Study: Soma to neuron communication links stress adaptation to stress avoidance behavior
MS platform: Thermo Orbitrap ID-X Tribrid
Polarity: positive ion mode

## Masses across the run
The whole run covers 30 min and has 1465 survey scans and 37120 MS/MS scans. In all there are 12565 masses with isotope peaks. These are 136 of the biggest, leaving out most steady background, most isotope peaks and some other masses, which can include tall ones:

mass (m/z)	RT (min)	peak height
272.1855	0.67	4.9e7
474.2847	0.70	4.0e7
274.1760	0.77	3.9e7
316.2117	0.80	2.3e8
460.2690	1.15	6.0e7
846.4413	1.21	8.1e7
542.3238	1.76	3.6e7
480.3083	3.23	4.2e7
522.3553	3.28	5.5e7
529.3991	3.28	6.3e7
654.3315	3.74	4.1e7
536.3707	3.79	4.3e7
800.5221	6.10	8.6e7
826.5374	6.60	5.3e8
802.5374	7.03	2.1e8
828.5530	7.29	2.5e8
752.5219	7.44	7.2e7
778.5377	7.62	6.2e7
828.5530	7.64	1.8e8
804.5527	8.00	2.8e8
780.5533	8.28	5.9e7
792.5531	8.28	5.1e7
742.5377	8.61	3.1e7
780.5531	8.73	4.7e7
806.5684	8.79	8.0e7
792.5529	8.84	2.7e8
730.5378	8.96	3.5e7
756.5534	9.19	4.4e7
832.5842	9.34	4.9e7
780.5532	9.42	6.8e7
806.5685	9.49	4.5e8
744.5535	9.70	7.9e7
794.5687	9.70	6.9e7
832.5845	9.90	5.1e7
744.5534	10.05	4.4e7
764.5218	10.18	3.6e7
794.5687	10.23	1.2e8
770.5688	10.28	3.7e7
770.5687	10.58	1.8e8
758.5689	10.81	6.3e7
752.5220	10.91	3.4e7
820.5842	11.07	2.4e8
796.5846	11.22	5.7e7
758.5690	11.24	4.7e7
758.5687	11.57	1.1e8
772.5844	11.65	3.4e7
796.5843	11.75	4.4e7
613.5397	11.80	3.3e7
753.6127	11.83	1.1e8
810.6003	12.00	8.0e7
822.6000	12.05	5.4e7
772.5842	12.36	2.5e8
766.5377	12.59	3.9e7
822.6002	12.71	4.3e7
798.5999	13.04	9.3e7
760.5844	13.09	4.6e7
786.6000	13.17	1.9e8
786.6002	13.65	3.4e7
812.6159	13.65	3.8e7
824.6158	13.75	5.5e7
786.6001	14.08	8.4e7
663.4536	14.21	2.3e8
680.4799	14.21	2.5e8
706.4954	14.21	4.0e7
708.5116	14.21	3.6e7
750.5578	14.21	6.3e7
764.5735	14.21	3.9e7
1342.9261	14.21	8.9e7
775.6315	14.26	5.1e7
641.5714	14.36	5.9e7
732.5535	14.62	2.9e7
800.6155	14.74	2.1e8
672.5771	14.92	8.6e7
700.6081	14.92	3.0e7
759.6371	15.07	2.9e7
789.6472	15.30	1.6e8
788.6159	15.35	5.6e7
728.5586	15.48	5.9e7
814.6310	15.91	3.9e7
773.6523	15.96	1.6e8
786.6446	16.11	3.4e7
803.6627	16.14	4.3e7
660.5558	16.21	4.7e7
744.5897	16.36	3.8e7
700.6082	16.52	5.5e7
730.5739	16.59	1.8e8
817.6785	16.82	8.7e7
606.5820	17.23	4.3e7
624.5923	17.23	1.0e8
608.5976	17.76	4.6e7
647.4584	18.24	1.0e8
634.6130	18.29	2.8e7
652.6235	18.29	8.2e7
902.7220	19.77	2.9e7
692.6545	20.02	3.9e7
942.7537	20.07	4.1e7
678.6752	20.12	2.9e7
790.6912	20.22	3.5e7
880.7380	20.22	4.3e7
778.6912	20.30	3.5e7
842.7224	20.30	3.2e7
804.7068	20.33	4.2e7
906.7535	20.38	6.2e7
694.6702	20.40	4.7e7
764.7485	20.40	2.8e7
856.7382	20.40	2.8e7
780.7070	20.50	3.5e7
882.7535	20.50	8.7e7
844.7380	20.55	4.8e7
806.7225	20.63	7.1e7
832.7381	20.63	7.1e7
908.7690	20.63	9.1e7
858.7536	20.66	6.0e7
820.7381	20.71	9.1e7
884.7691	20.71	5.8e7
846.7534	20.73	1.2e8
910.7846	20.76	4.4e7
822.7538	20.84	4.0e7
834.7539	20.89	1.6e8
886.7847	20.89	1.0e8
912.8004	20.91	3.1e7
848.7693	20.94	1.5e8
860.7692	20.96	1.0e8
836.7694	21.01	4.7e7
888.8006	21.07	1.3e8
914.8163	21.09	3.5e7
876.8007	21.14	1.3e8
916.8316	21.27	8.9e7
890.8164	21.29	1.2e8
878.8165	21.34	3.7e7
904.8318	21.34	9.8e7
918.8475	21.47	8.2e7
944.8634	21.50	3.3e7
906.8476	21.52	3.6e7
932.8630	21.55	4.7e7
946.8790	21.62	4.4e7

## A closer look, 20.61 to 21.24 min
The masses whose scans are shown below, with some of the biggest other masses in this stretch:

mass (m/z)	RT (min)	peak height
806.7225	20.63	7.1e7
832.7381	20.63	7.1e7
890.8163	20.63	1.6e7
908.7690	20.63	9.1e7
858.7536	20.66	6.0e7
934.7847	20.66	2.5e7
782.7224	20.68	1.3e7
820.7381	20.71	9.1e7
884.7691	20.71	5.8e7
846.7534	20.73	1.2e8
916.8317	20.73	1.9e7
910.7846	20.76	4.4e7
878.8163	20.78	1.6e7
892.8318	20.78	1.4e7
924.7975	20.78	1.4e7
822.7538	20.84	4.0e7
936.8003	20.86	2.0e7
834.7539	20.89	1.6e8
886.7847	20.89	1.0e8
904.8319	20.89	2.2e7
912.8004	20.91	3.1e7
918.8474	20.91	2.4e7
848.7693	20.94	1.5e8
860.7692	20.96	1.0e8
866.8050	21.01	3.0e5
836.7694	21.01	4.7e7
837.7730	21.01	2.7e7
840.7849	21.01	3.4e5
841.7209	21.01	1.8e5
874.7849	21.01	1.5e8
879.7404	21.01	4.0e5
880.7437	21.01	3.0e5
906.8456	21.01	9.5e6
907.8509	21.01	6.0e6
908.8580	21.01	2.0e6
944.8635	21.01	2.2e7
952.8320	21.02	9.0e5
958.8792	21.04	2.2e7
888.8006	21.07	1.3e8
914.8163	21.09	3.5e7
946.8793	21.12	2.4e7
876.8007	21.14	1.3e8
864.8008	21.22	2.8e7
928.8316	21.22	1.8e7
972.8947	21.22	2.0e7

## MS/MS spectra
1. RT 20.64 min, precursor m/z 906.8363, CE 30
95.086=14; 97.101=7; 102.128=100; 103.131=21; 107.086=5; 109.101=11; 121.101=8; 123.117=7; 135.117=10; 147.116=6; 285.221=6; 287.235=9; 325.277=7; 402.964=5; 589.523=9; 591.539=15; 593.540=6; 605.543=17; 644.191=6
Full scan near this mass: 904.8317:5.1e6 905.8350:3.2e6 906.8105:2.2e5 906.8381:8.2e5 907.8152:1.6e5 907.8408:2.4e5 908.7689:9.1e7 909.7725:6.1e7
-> Tentative composition C57H110NO6+. What was isolated is the M+2 isotope of that ion. (p = 0.82)

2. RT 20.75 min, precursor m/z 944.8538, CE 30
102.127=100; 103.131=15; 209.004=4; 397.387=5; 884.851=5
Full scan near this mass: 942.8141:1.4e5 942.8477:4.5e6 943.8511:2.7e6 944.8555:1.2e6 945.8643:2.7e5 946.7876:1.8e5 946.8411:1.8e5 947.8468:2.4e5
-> Tentative composition C60H112NO6+. What was isolated is the M+2 isotope of that ion. (p = 0.86)

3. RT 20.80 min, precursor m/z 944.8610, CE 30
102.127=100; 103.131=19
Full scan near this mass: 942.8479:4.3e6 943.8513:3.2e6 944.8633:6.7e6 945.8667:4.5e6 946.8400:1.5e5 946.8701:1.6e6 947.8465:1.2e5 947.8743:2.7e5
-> Tentative composition C60H114NO6+. This scan alone may not settle the call. (p = 0.78)

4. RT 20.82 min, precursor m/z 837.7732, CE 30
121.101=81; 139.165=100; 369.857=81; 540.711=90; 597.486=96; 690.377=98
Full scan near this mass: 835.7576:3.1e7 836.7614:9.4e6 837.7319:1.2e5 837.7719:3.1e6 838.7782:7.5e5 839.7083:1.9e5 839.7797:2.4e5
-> Tentative composition C52H102NO6+. What was isolated is the M+1 isotope of that ion.

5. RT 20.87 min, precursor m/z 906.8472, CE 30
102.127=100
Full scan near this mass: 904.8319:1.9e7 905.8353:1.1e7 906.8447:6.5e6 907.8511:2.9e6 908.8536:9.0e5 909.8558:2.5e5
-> The ion is C57H112NO6+. This scan alone may not settle the call. (p = 0.93)

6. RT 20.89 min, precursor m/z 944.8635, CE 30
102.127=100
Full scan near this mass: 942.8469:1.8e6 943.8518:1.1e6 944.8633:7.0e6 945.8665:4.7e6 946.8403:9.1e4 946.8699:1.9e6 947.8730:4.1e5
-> The ion is C60H114NO6+. This scan alone may not settle the call. (p = 0.91)

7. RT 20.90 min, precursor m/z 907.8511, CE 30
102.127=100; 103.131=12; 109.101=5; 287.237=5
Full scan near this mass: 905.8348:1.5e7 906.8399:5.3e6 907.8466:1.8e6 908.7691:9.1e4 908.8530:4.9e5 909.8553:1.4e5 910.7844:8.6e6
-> The ion is C57H112NO6+. What was isolated is the M+1 isotope of that ion. (p = 0.93)

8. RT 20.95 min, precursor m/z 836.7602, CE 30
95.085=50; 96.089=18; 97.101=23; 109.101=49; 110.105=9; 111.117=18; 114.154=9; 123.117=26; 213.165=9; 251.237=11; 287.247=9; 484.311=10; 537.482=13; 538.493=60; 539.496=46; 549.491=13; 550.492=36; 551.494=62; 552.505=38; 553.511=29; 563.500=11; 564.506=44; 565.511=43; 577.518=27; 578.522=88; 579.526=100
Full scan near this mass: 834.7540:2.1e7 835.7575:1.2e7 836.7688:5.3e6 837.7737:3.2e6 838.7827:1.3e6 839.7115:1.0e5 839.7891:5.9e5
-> Tentative composition C52H100NO6+. What was isolated is the M+2 isotope of that ion.

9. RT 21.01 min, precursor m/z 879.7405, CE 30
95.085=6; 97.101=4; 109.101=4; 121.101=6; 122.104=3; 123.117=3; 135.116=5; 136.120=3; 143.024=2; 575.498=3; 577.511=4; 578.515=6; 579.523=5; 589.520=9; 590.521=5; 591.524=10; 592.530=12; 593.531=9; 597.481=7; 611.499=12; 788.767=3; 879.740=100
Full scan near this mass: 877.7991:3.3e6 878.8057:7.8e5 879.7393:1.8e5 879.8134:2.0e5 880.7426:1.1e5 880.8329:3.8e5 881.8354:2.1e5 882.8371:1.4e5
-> Ion C55H100NaO6+, likely [M+Na]+ of C55H100O6; structure open. The spectrum may be mixed.

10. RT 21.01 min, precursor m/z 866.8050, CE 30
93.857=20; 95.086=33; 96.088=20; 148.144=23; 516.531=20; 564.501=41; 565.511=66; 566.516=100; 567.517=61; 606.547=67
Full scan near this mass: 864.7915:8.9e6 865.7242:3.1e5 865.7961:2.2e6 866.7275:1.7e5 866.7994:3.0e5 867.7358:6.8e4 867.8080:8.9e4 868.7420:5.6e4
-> Tentative composition C54H106NO6+. What was isolated is the M+2 isotope of that ion.

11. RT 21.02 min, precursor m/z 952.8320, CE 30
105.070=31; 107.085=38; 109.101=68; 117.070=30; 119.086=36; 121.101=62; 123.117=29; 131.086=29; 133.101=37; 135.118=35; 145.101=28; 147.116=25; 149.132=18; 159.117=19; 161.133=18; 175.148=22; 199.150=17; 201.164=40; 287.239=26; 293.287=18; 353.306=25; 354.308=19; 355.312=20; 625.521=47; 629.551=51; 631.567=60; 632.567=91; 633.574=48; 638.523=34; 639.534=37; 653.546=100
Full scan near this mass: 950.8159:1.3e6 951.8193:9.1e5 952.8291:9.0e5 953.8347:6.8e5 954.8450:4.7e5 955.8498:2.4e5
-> The ion is C61H110NO6+. (p = 1.00). Class: Glycerolipids.
Peaks:
- 639.534 C42H71O4+
- 631.567 C44H73NO+•
- 629.551 C41H73O4+
- 353.306 C25H39N+•
- 201.164 C15H21+
- 175.148 C13H19+
- 159.117 C12H15+
- 149.132 C11H17+
- 147.116 C11H15+
- 145.101 C11H13+
- 133.101 C10H13+
- 131.086 C10H11+
- 123.117 C9H15+
- 121.101 C9H13+
- 119.086 C9H11+
- 117.070 C9H9+
- 109.101 C8H13+
- 107.085 C8H11+
- 105.070 C8H9+

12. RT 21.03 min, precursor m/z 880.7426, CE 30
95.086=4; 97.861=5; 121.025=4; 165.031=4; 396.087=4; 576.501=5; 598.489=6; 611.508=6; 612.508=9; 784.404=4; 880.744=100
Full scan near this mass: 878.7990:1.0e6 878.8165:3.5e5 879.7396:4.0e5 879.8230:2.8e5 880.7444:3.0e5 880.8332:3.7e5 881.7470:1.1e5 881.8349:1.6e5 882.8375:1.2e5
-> Tentative composition C55H100NaO6+. What was isolated is the M+1 isotope of that ion. The spectrum may be mixed.

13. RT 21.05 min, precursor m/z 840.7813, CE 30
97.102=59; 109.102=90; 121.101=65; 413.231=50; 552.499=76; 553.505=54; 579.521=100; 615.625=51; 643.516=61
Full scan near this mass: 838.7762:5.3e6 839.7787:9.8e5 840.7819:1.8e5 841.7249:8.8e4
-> Tentative composition C52H104NO6+. What was isolated is the M+2 isotope of that ion. (p = 0.71)

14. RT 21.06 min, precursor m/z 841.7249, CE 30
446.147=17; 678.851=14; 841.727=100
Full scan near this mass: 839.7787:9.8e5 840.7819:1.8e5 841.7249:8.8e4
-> The ion is C52H98NaO6+. Another ion of the same compound would help confirm this.

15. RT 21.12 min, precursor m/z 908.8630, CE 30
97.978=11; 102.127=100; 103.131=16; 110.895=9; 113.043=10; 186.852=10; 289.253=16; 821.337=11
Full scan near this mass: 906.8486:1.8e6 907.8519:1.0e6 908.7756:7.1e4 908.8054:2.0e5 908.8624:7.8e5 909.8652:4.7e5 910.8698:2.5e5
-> The ion is C57H114NO6+. (p = 0.99). Class: Glycerolipids.
Peaks:
- 289.253 C20H33O+

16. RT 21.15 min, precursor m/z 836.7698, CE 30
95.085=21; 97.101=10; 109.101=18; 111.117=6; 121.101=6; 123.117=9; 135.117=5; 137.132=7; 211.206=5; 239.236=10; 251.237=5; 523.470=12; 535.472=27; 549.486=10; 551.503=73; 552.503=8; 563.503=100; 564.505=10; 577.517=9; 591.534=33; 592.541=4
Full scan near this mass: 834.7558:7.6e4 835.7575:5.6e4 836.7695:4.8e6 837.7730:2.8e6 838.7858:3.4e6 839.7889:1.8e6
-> Level 3: TG 49:1 | C52H98O6 | [M+NH4]+. Sum composition; the individual chains are not resolved.
Peaks:
- 591.534 C38H71O4+
- 577.517 C37H69O4+
- 563.503 C36H67O4+
- 551.503 C35H67O4+
- 549.486 C35H65O4+
- 535.472 C34H63O4+
- 523.470 C33H63O4+
- 251.237 C17H31O+
- 239.236 C16H31O+
- 211.206 C14H27O+
- 137.132 C10H17+
- 135.117 C10H15+
- 123.117 C9H15+
- 121.101 C9H13+
- 111.117 C8H15+
- 109.101 C8H13+
- 97.101 C7H13+
- 95.085 C7H11+

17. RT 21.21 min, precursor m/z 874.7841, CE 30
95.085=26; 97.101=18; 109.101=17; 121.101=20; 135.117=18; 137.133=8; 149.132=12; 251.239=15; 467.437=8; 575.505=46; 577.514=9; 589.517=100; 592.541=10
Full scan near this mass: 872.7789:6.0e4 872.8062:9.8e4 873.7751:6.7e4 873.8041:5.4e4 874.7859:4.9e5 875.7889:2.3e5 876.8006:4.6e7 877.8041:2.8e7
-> Elutes with scan 9, and together they fit one molecule, C55H100O6, as [M+Na]+ there and [M+NH4]+ here. triacylglycerol; TG 52:3; C55H100O6; [M+NH4]+. Only the total of carbons and double bonds is known.
Peaks:
- 589.517 C38H69O4+
- 149.132 C11H17+
- 137.133 C10H17+
- 135.117 C10H15+
- 121.101 C9H13+
- 109.101 C8H13+
- 97.101 C7H13+
- 95.085 C7H11+

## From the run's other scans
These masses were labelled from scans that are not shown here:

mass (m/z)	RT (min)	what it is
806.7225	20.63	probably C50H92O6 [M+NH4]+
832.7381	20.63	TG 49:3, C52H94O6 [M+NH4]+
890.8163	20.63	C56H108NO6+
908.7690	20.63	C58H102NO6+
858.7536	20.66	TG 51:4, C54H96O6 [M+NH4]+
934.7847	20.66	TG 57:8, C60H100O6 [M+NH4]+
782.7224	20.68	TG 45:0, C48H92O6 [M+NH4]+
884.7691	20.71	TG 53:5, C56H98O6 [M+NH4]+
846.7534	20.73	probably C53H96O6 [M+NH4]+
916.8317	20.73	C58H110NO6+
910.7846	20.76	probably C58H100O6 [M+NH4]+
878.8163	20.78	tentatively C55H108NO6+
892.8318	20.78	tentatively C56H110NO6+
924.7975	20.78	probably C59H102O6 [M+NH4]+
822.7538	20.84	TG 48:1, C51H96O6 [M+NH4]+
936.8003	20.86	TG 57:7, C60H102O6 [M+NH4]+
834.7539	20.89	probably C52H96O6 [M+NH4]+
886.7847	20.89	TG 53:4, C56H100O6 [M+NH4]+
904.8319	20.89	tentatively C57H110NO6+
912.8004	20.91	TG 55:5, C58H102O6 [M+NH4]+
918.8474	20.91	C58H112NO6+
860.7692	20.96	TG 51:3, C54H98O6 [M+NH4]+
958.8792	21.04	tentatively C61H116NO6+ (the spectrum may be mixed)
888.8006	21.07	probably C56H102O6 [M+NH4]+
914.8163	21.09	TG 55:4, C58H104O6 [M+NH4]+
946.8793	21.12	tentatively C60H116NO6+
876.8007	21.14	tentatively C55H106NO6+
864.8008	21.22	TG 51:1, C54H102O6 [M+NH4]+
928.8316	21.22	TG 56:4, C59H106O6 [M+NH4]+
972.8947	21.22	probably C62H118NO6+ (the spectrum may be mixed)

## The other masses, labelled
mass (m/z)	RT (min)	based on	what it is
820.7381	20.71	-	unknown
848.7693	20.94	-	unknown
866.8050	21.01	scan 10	perhaps an isotope peak of C54H106NO6+
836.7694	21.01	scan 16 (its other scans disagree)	TG 49:1, C52H98O6 [M+NH4]+
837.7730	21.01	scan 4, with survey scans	probably an isotope peak of 836.7694
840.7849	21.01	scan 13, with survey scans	probably an isotope peak of 836.7694
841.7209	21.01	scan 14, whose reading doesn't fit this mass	unknown
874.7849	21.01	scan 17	TG 52:3, C55H100O6 [M+NH4]+
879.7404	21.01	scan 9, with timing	probably [M+Na]+ of the molecule that gives 874.7849 (TG 52:3)
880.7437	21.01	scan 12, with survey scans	probably an isotope peak of 879.7404
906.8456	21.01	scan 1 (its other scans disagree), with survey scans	probably an isotope peak of 904.8319
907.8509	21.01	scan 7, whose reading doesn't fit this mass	unknown
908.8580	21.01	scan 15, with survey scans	probably an isotope peak of 907.8509, and not the ion that its scan alone suggests
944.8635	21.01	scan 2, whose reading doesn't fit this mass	unknown
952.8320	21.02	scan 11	C61H110NO6+

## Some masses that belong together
- At 21.01 min, 2 masses probably come from one molecule, TG 52:3 (C55H100O6): 874.7849 [M+NH4]+ and 879.7404 [M+Na]+.